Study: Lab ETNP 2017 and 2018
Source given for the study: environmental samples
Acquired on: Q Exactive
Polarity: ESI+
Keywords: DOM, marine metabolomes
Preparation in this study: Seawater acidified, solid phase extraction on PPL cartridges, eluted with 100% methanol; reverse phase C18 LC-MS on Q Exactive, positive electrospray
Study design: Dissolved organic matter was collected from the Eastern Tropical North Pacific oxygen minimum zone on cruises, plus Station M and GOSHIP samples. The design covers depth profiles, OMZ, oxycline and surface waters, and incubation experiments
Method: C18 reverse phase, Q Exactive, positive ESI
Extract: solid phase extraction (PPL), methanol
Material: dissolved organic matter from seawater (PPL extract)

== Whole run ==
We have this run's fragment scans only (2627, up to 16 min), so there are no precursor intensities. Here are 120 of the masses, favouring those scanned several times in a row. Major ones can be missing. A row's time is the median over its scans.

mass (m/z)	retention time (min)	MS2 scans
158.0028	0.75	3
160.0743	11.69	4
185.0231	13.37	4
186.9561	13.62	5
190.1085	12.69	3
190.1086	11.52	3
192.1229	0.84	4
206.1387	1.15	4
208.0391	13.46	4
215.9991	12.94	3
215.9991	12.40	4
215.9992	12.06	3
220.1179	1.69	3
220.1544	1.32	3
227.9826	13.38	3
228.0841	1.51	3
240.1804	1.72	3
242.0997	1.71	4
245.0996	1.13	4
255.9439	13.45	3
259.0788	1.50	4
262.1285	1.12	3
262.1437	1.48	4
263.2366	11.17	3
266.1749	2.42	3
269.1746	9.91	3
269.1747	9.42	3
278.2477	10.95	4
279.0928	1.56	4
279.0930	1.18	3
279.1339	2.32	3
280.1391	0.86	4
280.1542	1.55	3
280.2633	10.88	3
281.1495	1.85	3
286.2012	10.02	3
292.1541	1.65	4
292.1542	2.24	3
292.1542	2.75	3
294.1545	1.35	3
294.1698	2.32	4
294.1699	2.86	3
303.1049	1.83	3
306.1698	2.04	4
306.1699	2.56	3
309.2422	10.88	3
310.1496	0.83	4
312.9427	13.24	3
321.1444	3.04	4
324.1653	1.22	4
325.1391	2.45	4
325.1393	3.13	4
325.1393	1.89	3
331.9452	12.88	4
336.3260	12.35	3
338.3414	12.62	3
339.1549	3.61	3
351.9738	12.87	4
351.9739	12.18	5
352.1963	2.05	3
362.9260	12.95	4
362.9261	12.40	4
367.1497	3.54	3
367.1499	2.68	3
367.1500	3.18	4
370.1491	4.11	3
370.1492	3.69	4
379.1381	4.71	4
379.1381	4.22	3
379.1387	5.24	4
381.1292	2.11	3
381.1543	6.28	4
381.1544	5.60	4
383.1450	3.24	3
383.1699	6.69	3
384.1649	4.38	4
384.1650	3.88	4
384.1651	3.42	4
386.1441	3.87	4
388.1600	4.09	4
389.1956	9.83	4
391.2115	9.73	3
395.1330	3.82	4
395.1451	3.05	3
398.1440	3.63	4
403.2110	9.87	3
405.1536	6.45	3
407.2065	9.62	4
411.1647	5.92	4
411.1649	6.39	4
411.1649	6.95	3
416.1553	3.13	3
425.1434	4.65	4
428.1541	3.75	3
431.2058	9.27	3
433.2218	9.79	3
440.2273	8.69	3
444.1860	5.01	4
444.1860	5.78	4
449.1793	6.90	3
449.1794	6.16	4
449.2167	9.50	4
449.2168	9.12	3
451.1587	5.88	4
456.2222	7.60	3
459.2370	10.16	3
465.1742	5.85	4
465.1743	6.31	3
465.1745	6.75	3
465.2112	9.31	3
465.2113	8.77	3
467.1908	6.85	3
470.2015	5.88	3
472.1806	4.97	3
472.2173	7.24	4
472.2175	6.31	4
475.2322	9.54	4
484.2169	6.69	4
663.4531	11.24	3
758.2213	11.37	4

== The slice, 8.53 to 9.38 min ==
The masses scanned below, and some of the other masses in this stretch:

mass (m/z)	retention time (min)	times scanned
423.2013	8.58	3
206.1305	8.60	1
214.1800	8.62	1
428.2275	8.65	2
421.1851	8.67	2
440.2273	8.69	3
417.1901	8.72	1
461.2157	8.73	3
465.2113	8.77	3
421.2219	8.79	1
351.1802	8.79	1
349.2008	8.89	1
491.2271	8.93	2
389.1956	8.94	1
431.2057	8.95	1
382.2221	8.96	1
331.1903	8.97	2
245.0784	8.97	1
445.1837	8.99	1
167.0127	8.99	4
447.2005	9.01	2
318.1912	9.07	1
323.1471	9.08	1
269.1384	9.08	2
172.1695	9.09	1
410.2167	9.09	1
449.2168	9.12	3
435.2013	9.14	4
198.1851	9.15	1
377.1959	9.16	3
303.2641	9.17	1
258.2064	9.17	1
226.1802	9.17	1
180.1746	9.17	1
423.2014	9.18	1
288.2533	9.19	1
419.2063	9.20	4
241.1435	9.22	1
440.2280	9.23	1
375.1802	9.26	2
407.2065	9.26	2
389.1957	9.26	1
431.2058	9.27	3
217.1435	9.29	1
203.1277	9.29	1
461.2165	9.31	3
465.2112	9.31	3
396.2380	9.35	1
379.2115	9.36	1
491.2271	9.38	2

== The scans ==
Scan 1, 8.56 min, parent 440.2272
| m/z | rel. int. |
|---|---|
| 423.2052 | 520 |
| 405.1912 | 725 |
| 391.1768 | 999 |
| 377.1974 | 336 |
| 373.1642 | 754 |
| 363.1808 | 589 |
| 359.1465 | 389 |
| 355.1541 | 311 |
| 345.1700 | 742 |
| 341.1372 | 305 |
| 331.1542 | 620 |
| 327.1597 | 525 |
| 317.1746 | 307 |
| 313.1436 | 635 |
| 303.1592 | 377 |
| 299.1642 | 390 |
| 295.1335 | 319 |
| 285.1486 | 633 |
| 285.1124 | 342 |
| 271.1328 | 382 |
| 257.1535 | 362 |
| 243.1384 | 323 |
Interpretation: Likely formula C22H30O8 ([M+NH4]+, ion C22H34NO8+). Confidence 0.97.
Peak assignments:
  243.1384 C16H19O2+
  257.1535 C17H21O2+
  295.1335 C19H19O3+
  299.1642 C19H23O3+
  303.1592 C18H23O4+
  313.1436 C19H21O4+
  317.1746 C19H25O4+
  327.1597 C20H23O4+
  331.1542 C19H23O5+
  345.1700 C20H25O5+
  355.1541 C21H23O5+
  363.1808 C20H27O6+ (loss of C2H7NO2)
  373.1642 C21H25O6+
  405.1912 C22H29O7+ (loss of H2O + NH3)

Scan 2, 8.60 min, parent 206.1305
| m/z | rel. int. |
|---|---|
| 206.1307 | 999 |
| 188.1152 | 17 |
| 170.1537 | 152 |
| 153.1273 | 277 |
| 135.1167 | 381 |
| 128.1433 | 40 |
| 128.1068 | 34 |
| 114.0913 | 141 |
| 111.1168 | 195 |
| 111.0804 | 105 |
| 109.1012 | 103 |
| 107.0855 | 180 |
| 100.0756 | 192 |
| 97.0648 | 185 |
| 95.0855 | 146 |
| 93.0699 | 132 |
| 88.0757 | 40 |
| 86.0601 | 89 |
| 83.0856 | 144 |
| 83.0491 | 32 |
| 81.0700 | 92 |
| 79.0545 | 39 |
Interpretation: Ion formula probably C10H21ClNO+. Confidence 0.80.
Peak assignments:
  79.0545 C6H7+
  81.0700 C6H9+
  83.0491 C5H7O+
  83.0856 C6H11+
  86.0601 C4H8NO+
  88.0757 C4H10NO+
  93.0699 C7H9+
  95.0855 C7H11+
  97.0648 C6H9O+
  100.0756 C5H10NO+
  107.0855 C8H11+
  109.1012 C8H13+
  111.0804 C7H11O+
  111.1168 C8H15+ (loss of C2H6ClNO)
  114.0913 C6H12NO+ (loss of C4H9Cl)
  128.1068 C7H14NO+ (loss of C3H7Cl)
  128.1433 C8H18N+ (loss of C2H3ClO)
  170.1537 C10H20NO+ (loss of HCl)
  206.1307 C10H21ClNO+ precursor

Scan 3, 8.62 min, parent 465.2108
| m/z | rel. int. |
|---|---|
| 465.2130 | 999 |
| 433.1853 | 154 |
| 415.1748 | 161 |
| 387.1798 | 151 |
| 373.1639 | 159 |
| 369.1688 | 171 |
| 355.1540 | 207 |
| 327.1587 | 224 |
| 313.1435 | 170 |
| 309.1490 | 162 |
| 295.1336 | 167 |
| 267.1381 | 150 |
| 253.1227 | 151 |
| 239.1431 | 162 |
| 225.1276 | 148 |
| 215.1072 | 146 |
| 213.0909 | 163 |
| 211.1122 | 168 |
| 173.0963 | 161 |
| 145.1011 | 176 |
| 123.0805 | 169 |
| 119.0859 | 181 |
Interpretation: Ion formula probably C24H33O9+. This scan alone may not settle the call. Confidence 0.85.
Peak assignments:
  119.0859 C9H11+
  123.0805 C8H11O+
  145.1011 C11H13+
  173.0963 C12H13O+
  211.1122 C15H15O+
  213.0909 C14H13O2+
  215.1072 C14H15O2+
  225.1276 C16H17O+
  239.1431 C17H19O+
  253.1227 C17H17O2+
  267.1381 C18H19O2+
  313.1435 C19H21O4+
  327.1587 C20H23O4+
  355.1540 C21H23O5+
  369.1688 C22H25O5+
  373.1639 C21H25O6+ (loss of C3H8O3)
  387.1798 C22H27O6+ (loss of C2H6O3)
  415.1748 C23H27O7+
  433.1853 C23H29O8+ (loss of CH4O)
  465.2130 C24H33O9+ precursor
Possible structures for C24H32O9 [M+H]+ (probability):
  0.05 Renillafoulin A, CC(=O)OC1CCC(C)=CC2OC(=O)C(C)C2(O)C(OC(C)=O)C2C(C)(O)C(=O)C=CC12C
  0.04 CC(=O)OC1CCC(C)=CC2OC(=O)C3(C)OC23C(O)C2C3(C)OC3CC(OC(C)=O)C12C
  0.03 CC(=O)OCC1=CC2OC(=O)C(C)C2(O)C(O)C2C(C)C(=O)C=CC2(C)C(OC(C)=O)CC1
  0.88 something else

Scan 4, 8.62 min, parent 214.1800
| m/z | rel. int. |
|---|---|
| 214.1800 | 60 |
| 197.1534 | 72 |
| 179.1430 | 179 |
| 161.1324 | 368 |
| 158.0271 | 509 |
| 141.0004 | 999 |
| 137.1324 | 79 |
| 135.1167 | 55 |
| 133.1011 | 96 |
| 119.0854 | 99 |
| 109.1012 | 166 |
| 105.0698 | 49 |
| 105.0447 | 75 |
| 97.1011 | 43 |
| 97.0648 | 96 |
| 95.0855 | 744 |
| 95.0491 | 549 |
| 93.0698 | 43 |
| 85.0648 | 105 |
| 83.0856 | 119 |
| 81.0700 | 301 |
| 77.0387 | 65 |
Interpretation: Composition C12H24NO2+; not identified further. Confidence 0.91.
Peak assignments:
  77.0387 C6H5+
  81.0700 C6H9+
  83.0856 C6H11+
  85.0648 C5H9O+
  93.0698 C7H9+
  95.0491 C6H7O+
  95.0855 C7H11+
  97.0648 C6H9O+
  97.1011 C7H13+
  105.0698 C8H9+
  109.1012 C8H13+
  119.0854 C9H11+
  133.1011 C10H13+
  135.1167 C10H15+
  137.1324 C10H17+ (loss of C2H7NO2)
  161.1324 C12H17+ (loss of 2 H2O + NH3)
  179.1430 C12H19O+ (loss of H2O + NH3)
  197.1534 C12H21O2+ (loss of NH3)
  214.1800 C12H24NO2+ precursor

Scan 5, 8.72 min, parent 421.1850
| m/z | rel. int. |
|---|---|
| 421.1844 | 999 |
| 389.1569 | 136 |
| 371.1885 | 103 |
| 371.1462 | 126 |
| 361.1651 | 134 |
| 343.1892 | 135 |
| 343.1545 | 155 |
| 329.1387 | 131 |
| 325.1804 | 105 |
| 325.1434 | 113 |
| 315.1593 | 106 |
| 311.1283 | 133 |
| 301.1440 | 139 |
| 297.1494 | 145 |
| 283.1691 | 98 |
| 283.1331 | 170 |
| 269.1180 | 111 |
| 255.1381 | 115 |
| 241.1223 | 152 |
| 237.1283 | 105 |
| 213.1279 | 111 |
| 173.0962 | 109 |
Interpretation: Likely formula C22H28O8 ([M+H]+, ion C22H29O8+). Confidence 0.87.
Peak assignments:
  173.0962 C12H13O+
  213.1279 C15H17O+
  237.1283 C17H17O+
  241.1223 C16H17O2+
  255.1381 C17H19O2+
  269.1180 C17H17O3+
  283.1331 C18H19O3+
  283.1691 C19H23O2+
  297.1494 C19H21O3+
  301.1440 C18H21O4+
  311.1283 C19H19O4+
  315.1593 C19H23O4+
  325.1434 C20H21O4+
  325.1804 C21H25O3+ (loss of CH4O5)
  329.1387 C19H21O5+ (loss of C3H8O3)
  343.1545 C20H23O5+ (loss of C2H6O3)
  361.1651 C20H25O6+ (loss of C2H4O2)
  421.1844 C22H29O8+ precursor

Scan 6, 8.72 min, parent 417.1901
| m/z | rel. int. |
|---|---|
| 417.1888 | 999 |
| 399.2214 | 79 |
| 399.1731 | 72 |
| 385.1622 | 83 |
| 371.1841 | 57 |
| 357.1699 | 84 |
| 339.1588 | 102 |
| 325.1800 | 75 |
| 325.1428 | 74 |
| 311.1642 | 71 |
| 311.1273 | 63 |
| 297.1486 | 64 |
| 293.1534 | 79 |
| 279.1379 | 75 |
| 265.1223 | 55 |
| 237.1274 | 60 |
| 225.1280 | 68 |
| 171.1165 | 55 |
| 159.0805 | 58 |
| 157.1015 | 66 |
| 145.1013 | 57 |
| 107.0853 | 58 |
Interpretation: Ion formula probably C23H29O7+. Confidence 0.84.
Peak assignments:
  107.0853 C8H11+
  145.1013 C11H13+
  157.1015 C12H13+
  159.0805 C11H11O+
  171.1165 C13H15+
  225.1280 C16H17O+
  237.1274 C17H17O+
  265.1223 C18H17O2+
  279.1379 C19H19O2+
  293.1534 C20H21O2+
  297.1486 C19H21O3+
  311.1273 C19H19O4+
  311.1642 C20H23O3+
  325.1428 C20H21O4+ (loss of C3H8O3)
  325.1800 C21H25O3+ (loss of C2H4O4)
  339.1588 C21H23O4+ (loss of C2H6O3)
  357.1699 C21H25O5+ (loss of C2H4O2)
  371.1841 C22H27O5+ (loss of CH2O2)
  417.1888 C23H29O7+ precursor

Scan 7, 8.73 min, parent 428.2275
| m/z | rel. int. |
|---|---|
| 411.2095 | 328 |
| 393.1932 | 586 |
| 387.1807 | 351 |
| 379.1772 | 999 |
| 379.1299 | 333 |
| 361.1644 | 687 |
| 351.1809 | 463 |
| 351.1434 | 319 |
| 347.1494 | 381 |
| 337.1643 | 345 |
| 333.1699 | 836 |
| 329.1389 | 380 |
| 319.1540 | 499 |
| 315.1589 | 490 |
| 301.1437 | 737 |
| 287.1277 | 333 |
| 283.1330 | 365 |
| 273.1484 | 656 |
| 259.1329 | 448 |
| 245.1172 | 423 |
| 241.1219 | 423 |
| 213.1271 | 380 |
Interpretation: Likely formula C21H30O8 ([M+NH4]+, ion C21H34NO8+). Confidence 0.98.
Peak assignments:
  213.1271 C15H17O+
  283.1330 C18H19O3+
  301.1437 C18H21O4+
  315.1589 C19H23O4+
  319.1540 C18H23O5+
  329.1389 C19H21O5+
  333.1699 C19H25O5+
  337.1643 C18H25O6+ (loss of C3H9NO2)
  347.1494 C19H23O6+
  351.1434 C18H23O7+
  351.1809 C19H27O6+ (loss of C2H7NO2)
  361.1644 C20H25O6+

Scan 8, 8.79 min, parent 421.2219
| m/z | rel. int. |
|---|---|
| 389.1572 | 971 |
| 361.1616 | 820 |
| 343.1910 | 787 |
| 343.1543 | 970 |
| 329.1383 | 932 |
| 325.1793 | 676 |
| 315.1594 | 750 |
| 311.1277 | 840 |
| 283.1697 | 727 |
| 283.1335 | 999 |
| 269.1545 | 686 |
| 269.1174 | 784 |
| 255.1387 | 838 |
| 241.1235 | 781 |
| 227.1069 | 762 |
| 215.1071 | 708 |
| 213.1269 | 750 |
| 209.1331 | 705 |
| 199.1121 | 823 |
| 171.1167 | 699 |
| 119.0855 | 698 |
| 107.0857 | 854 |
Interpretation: Ion formula probably C23H33O7+. Confidence 0.89.
Peak assignments:
  107.0857 C8H11+
  119.0855 C9H11+
  171.1167 C13H15+
  199.1121 C14H15O+
  209.1331 C16H17+
  213.1269 C15H17O+
  215.1071 C14H15O2+
  227.1069 C15H15O2+
  255.1387 C17H19O2+
  269.1545 C18H21O2+
  283.1697 C19H23O2+
  315.1594 C19H23O4+
  325.1793 C21H25O3+
  343.1543 C20H23O5+
  343.1910 C21H27O4+ (loss of C2H6O3)

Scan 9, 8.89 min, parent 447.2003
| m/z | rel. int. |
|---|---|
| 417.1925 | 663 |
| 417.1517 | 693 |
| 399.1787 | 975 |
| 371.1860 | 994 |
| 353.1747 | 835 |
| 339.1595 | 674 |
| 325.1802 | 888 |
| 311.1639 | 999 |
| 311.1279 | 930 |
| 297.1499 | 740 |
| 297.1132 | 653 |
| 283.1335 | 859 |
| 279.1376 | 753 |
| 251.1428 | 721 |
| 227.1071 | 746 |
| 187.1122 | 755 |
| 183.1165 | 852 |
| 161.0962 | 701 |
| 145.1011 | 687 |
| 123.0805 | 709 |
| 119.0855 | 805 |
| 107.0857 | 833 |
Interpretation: Composition C24H31O8+; not identified further. This scan alone may not settle the call. Confidence 0.91.
Peak assignments:
  107.0857 C8H11+
  119.0855 C9H11+
  123.0805 C8H11O+
  145.1011 C11H13+
  161.0962 C11H13O+
  183.1165 C14H15+
  187.1122 C13H15O+
  227.1071 C15H15O2+
  251.1428 C18H19O+
  279.1376 C19H19O2+
  283.1335 C18H19O3+
  311.1279 C19H19O4+
  311.1639 C20H23O3+
  325.1802 C21H25O3+
  339.1595 C21H23O4+
  353.1747 C22H25O4+ (loss of C2H6O4)
  371.1860 C22H27O5+ (loss of C2H4O3)

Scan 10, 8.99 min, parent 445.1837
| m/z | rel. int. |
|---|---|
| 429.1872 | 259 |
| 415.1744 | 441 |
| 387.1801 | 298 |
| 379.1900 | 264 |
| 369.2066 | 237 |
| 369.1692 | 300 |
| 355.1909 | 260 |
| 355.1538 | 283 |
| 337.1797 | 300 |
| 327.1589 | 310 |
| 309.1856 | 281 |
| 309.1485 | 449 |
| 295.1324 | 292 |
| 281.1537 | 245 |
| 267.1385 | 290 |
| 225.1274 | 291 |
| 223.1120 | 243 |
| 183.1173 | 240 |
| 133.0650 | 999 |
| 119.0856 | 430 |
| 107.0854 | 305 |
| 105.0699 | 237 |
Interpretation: Neutral losses: CH2O to 415.1744. Low-mass fragments fit 119.0856 C9H11+, 107.0854 C8H11+, 105.0699 C8H9+.

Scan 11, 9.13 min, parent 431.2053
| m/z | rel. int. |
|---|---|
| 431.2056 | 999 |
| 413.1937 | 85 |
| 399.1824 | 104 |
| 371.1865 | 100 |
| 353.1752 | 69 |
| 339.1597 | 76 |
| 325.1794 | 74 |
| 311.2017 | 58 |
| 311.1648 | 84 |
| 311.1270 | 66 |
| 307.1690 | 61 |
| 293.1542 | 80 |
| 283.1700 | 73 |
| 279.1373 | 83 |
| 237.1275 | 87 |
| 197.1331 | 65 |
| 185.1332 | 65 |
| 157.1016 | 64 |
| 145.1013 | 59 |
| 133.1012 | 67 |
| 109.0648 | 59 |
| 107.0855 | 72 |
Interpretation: Ion formula probably C24H31O7+. Confidence 0.53.
Peak assignments:
  107.0855 C8H11+
  109.0648 C7H9O+
  133.1012 C10H13+
  145.1013 C11H13+
  157.1016 C12H13+
  185.1332 C14H17+
  197.1331 C15H17+
  237.1275 C17H17O+
  279.1373 C19H19O2+
  283.1700 C19H23O2+
  293.1542 C20H21O2+
  307.1690 C21H23O2+
  311.1270 C19H19O4+
  311.1648 C20H23O3+
  325.1794 C21H25O3+
  339.1597 C21H23O4+ (loss of C3H8O3)
  353.1752 C22H25O4+ (loss of C2H6O3)
  371.1865 C22H27O5+ (loss of C2H4O2)
  431.2056 C24H31O7+ precursor

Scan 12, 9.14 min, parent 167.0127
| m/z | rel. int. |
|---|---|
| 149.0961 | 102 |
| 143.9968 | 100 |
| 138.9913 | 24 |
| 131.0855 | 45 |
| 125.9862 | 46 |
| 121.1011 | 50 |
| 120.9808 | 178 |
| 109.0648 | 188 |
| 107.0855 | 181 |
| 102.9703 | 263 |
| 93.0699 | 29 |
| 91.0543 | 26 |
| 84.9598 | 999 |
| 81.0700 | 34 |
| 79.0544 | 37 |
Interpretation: Reads as calcium adduct ion (CaC5H7N2O2+). Confidence 0.54.

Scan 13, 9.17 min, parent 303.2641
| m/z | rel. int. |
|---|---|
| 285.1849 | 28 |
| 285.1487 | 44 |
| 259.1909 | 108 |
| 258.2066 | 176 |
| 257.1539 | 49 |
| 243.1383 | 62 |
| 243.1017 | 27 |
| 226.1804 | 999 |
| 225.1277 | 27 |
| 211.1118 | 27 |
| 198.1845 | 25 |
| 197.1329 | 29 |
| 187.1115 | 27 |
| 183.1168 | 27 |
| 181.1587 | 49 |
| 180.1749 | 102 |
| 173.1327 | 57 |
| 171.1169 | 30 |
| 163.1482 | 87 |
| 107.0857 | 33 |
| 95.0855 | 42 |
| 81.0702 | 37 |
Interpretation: Ion formula probably C16H35N2O3+. Confidence 0.60.
Peak assignments:
  95.0855 C7H11+
  163.1482 C12H19+
  226.1804 C13H24NO2+
  258.2066 C14H28NO3+ (loss of C2H7N)

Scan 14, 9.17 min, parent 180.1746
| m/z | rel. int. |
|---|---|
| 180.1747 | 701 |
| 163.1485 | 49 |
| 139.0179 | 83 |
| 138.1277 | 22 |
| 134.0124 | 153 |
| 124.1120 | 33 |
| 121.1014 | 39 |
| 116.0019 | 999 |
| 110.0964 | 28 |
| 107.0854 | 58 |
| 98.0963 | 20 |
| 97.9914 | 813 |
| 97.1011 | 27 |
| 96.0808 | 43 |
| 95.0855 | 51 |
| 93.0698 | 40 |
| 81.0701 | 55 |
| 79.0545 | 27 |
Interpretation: Composition C12H22N+; not identified further. This scan alone may not settle the call. Much of the strong signal is not assigned to this ion.

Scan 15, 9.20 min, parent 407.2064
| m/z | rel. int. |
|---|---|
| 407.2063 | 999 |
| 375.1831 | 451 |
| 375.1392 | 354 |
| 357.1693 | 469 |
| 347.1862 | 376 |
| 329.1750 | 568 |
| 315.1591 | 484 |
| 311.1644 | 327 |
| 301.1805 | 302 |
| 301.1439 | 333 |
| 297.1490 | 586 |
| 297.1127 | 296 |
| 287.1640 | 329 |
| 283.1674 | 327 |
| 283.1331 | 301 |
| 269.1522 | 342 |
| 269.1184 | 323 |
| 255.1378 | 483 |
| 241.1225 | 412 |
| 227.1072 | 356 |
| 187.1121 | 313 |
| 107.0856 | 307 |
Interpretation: Likely formula C22H30O7 ([M+H]+, ion C22H31O7+). Confidence 0.83.
Peak assignments:
  107.0856 C8H11+
  187.1121 C13H15O+
  227.1072 C15H15O2+
  241.1225 C16H17O2+
  255.1378 C17H19O2+
  287.1640 C18H23O3+
  297.1490 C19H21O3+
  301.1439 C18H21O4+
  301.1805 C19H25O3+
  311.1644 C20H23O3+
  315.1591 C19H23O4+ (loss of C3H8O3)
  329.1750 C20H25O4+ (loss of C2H6O3)
  347.1862 C20H27O5+ (loss of C2H4O2)
  357.1693 C21H25O5+
  407.2063 C22H31O7+ precursor

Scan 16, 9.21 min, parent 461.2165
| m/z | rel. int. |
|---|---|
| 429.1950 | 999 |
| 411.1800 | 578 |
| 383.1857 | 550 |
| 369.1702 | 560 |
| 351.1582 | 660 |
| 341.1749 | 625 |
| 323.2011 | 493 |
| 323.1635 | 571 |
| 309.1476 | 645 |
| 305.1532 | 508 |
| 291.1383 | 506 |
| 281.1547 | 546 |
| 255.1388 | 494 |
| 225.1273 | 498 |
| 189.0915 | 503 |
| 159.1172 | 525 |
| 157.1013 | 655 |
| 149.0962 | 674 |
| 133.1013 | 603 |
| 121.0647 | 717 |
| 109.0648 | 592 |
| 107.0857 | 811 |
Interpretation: Ion formula probably C25H33O8+. Confidence 0.81.
Peak assignments:
  107.0857 C8H11+
  109.0648 C7H9O+
  121.0647 C8H9O+
  133.1013 C10H13+
  149.0962 C10H13O+
  157.1013 C12H13+
  159.1172 C12H15+
  189.0915 C12H13O2+
  225.1273 C16H17O+
  255.1388 C17H19O2+
  309.1476 C20H21O3+
  323.1635 C21H23O3+
  323.2011 C22H27O2+
  341.1749 C21H25O4+
  351.1582 C22H23O4+
  369.1702 C22H25O5+ (loss of C3H8O3)
  383.1857 C23H27O5+ (loss of C2H6O3)
  411.1800 C24H27O6+

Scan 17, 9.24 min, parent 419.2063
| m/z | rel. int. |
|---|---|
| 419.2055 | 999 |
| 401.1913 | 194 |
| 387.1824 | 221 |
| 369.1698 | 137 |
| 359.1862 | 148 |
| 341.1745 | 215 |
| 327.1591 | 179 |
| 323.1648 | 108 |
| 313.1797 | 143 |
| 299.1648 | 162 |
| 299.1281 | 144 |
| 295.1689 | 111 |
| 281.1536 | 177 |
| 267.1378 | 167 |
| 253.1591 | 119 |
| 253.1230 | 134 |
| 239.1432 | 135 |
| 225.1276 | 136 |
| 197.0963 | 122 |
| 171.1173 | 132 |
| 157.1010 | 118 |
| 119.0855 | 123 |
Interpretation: Composition C23H31O7+; not identified further. Confidence 1.00.
Peak assignments:
  119.0855 C9H11+
  157.1010 C12H13+
  171.1173 C13H15+
  197.0963 C14H13O+
  225.1276 C16H17O+
  239.1432 C17H19O+
  253.1230 C17H17O2+
  253.1591 C18H21O+
  267.1378 C18H19O2+
  281.1536 C19H21O2+
  295.1689 C20H23O2+
  299.1281 C18H19O4+
  299.1648 C19H23O3+
  313.1797 C20H25O3+
  323.1648 C21H23O3+
  327.1591 C20H23O4+ (loss of C3H8O3)
  341.1745 C21H25O4+ (loss of C2H6O3)
  359.1862 C21H27O5+ (loss of C2H4O2)
  369.1698 C22H25O5+
  419.2055 C23H31O7+ precursor

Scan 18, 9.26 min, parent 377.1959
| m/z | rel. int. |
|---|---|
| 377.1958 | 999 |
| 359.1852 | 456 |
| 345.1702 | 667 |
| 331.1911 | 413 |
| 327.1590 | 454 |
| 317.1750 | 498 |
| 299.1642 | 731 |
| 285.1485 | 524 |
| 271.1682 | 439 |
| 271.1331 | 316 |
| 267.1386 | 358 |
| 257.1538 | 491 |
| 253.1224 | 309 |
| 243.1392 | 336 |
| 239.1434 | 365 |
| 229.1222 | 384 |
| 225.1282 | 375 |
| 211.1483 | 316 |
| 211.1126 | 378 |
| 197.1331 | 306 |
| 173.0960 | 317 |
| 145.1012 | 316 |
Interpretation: Likely formula C21H28O6 ([M+H]+, ion C21H29O6+). Confidence 0.88.
Peak assignments:
  145.1012 C11H13+
  173.0960 C12H13O+
  197.1331 C15H17+
  211.1126 C15H15O+
  211.1483 C16H19+
  225.1282 C16H17O+
  229.1222 C15H17O2+
  239.1434 C17H19O+
  257.1538 C17H21O2+
  267.1386 C18H19O2+
  271.1331 C17H19O3+
  285.1485 C18H21O3+ (loss of C3H8O3)
  299.1642 C19H23O3+ (loss of C2H6O3)
  317.1750 C19H25O4+ (loss of C2H4O2)
  327.1590 C20H23O4+
  331.1911 C20H27O4+ (loss of CH2O2)
  345.1702 C20H25O5+ (loss of CH4O)
  359.1852 C21H27O5+ (loss of H2O)
  377.1958 C21H29O6+ precursor

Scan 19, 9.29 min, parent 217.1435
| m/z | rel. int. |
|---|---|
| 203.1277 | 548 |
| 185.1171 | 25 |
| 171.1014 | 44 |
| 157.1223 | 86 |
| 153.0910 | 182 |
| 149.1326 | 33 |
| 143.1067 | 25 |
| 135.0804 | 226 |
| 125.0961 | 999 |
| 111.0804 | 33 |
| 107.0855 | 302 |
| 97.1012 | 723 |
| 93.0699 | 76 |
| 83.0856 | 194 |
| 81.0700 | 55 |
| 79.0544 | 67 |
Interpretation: [M+H]+ of C11H20O4, probably Dimethyl azelate, COC(=O)CCCCCCCC(=O)OC. Confidence 0.71. Class: Fatty Acyls.
Peak assignments:
  79.0544 C6H7+
  81.0700 C6H9+
  83.0856 C6H11+
  93.0699 C7H9+
  97.1012 C7H13+
  107.0855 C8H11+
  125.0961 C8H13O+ (loss of C3H8O3)
  135.0804 C9H11O+
  153.0910 C9H13O2+
  157.1223 C9H17O2+ from *CCCCCCCC(=O)OC
  171.1014 C9H15O3+ (loss of C2H6O)
  203.1277 C10H19O4+ (loss of CH2)
Possible structures for C11H20O4 [M+H]+ (probability):
  0.71 Dimethyl azelate, COC(=O)CCCCCCCC(=O)OC
  0.04 10-Methoxy-10-oxodecanoic acid, COC(=O)CCCCCCCCC(=O)O
  0.25 something else

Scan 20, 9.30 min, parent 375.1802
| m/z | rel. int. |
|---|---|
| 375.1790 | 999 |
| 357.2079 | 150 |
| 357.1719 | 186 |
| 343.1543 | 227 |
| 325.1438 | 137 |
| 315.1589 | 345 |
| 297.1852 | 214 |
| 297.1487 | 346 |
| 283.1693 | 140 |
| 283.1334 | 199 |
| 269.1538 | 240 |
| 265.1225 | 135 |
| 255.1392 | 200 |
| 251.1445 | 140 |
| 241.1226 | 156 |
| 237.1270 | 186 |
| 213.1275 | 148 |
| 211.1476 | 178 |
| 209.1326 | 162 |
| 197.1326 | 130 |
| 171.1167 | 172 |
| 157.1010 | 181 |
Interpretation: Composition C21H27O6+; not identified further. Confidence 1.00.
Peak assignments:
  157.1010 C12H13+
  171.1167 C13H15+
  197.1326 C15H17+
  209.1326 C16H17+
  211.1476 C16H19+
  213.1275 C15H17O+
  237.1270 C17H17O+
  241.1226 C16H17O2+
  265.1225 C18H17O2+
  269.1538 C18H21O2+
  283.1334 C18H19O3+ (loss of C3H8O3)
  283.1693 C19H23O2+ (loss of C2H4O4)
  297.1487 C19H21O3+ (loss of C2H6O3)
  297.1852 C20H25O2+ (loss of CH2O4)
  315.1589 C19H23O4+ (loss of C2H4O2)
  325.1438 C20H21O4+
  343.1543 C20H23O5+ (loss of CH4O)
  375.1790 C21H27O6+ precursor

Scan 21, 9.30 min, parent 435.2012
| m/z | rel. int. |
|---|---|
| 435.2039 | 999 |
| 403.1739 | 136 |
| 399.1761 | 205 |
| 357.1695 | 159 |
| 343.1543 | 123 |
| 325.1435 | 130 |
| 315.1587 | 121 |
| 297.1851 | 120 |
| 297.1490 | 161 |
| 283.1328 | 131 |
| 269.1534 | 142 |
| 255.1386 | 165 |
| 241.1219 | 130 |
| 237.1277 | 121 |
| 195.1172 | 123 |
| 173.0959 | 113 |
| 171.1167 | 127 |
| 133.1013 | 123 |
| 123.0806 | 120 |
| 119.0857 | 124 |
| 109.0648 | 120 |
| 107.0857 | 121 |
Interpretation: Ion formula probably C23H31O8+. Confidence 0.57.
Peak assignments:
  107.0857 C8H11+
  109.0648 C7H9O+
  119.0857 C9H11+
  123.0806 C8H11O+
  133.1013 C10H13+
  171.1167 C13H15+
  173.0959 C12H13O+
  195.1172 C15H15+
  237.1277 C17H17O+
  241.1219 C16H17O2+
  255.1386 C17H19O2+
  269.1534 C18H21O2+
  283.1328 C18H19O3+
  297.1490 C19H21O3+
  297.1851 C20H25O2+
  315.1587 C19H23O4+
  325.1435 C20H21O4+
  343.1543 C20H23O5+ (loss of C3H8O3)
  357.1695 C21H25O5+ (loss of C2H6O3)
  403.1739 C22H27O7+ (loss of CH4O)
  435.2039 C23H31O8+ precursor

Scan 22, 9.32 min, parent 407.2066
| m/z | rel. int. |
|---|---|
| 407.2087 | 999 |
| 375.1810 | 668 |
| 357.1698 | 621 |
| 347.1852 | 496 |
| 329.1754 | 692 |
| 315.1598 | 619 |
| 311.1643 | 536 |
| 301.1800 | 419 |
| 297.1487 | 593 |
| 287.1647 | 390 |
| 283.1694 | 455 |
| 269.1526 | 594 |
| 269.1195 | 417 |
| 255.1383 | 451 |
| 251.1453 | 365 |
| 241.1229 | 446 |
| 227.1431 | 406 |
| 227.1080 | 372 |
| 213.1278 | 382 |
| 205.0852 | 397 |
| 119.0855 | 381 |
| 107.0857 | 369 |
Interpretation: Likely formula C22H30O7 ([M+H]+, ion C22H31O7+). Confidence 0.85.
Peak assignments:
  107.0857 C8H11+
  119.0855 C9H11+
  205.0852 C12H13O3+
  213.1278 C15H17O+
  227.1431 C16H19O+
  241.1229 C16H17O2+
  255.1383 C17H19O2+
  283.1694 C19H23O2+
  287.1647 C18H23O3+
  297.1487 C19H21O3+
  301.1800 C19H25O3+
  311.1643 C20H23O3+
  315.1598 C19H23O4+ (loss of C3H8O3)
  329.1754 C20H25O4+ (loss of C2H6O3)
  347.1852 C20H27O5+ (loss of C2H4O2)
  357.1698 C21H25O5+
  375.1810 C21H27O6+ (loss of CH4O)
  407.2087 C22H31O7+ precursor

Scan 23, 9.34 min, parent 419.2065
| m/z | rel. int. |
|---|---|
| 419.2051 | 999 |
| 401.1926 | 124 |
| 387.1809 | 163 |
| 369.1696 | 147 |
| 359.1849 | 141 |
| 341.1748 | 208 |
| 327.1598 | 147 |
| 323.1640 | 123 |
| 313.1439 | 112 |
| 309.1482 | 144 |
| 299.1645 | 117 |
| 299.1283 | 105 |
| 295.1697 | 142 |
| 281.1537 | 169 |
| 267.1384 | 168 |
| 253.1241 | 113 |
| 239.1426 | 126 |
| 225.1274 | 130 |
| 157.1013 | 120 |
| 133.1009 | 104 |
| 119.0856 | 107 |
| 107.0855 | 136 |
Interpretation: Composition C23H31O7+; not identified further. Confidence 1.00.
Peak assignments:
  107.0855 C8H11+
  119.0856 C9H11+
  133.1009 C10H13+
  157.1013 C12H13+
  225.1274 C16H17O+
  239.1426 C17H19O+
  267.1384 C18H19O2+
  281.1537 C19H21O2+
  295.1697 C20H23O2+
  299.1283 C18H19O4+
  299.1645 C19H23O3+
  309.1482 C20H21O3+
  313.1439 C19H21O4+
  323.1640 C21H23O3+
  327.1598 C20H23O4+ (loss of C3H8O3)
  341.1748 C21H25O4+ (loss of C2H6O3)
  359.1849 C21H27O5+ (loss of C2H4O2)
  369.1696 C22H25O5+
  387.1809 C22H27O6+ (loss of CH4O)
  419.2051 C23H31O7+ precursor

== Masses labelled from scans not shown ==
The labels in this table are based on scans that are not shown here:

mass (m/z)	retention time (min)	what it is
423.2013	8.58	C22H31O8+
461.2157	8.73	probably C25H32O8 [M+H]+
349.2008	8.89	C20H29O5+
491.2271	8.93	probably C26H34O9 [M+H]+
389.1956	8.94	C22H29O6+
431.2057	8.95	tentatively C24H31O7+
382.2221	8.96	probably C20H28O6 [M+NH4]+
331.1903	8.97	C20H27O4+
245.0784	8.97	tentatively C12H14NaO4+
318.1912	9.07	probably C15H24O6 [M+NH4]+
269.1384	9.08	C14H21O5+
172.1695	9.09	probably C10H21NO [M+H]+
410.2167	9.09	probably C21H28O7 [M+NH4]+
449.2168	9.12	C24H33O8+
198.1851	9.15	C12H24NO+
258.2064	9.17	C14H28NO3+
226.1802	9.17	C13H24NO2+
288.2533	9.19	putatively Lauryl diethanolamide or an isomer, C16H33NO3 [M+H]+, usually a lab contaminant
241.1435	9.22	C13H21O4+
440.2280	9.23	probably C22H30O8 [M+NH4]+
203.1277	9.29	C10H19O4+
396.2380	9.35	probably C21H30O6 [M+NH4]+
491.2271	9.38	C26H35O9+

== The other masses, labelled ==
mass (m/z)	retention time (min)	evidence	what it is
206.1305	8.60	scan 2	tentatively C10H21ClNO+
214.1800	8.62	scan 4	C12H24NO2+
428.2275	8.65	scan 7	probably C21H30O8 [M+NH4]+
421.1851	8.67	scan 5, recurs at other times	probably C22H28O8 [M+H]+ (perhaps background, or a peak's tail)
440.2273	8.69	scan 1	probably C22H30O8 [M+NH4]+
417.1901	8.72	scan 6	tentatively C23H29O7+
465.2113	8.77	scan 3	tentatively C24H33O9+
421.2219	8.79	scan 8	tentatively C23H33O7+
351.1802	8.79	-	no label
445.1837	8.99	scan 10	no label
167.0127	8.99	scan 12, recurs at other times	probably a calcium adduct ion (perhaps background, or a peak's tail)
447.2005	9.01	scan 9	probably C24H31O8+
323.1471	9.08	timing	probably [M+Na]+ of the molecule that gives 318.1912 (C15H24O6)
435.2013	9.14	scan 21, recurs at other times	tentatively C23H31O8+ (perhaps background, or a peak's tail)
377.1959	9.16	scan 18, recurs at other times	probably C21H28O6 [M+H]+ (perhaps background, or a peak's tail)
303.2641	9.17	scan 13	tentatively C16H35N2O3+
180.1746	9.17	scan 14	probably C12H22N+ (the spectrum may be mixed)
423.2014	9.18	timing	probably [M+H]+ of the molecule that gives 440.2280 (C22H30O8)
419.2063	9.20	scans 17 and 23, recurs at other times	C23H31O7+ (perhaps background, or a peak's tail)
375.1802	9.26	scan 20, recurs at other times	C21H27O6+ (perhaps background, or a peak's tail)
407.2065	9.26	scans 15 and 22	probably C22H30O7 [M+H]+
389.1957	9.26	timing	probably [M+H-H2O]+ of the molecule that gives 407.2065 (C22H30O7)
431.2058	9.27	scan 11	tentatively C24H31O7+
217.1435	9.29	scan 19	likely Dimethyl azelate, C11H20O4 [M+H]+
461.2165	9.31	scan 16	tentatively C25H33O8+
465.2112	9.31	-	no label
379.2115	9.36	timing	probably [M+H]+ of the molecule that gives 396.2380 (C21H30O6)

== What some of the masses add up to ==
- At 9.07 min, 2 masses probably come from one molecule, C15H24O6: 318.1912 [M+NH4]+ and 323.1471 [M+Na]+.
- At 9.23 min, 2 masses probably come from one molecule, C22H30O8: 440.2280 [M+NH4]+ and 423.2014 [M+H]+.
- At 9.26 min, 2 masses probably come from one molecule, C22H30O7: 407.2065 [M+H]+ and 389.1957 [M+H-H2O]+.
- At 9.35 min, 2 masses probably come from one molecule, C21H30O6: 396.2380 [M+NH4]+ and 379.2115 [M+H]+.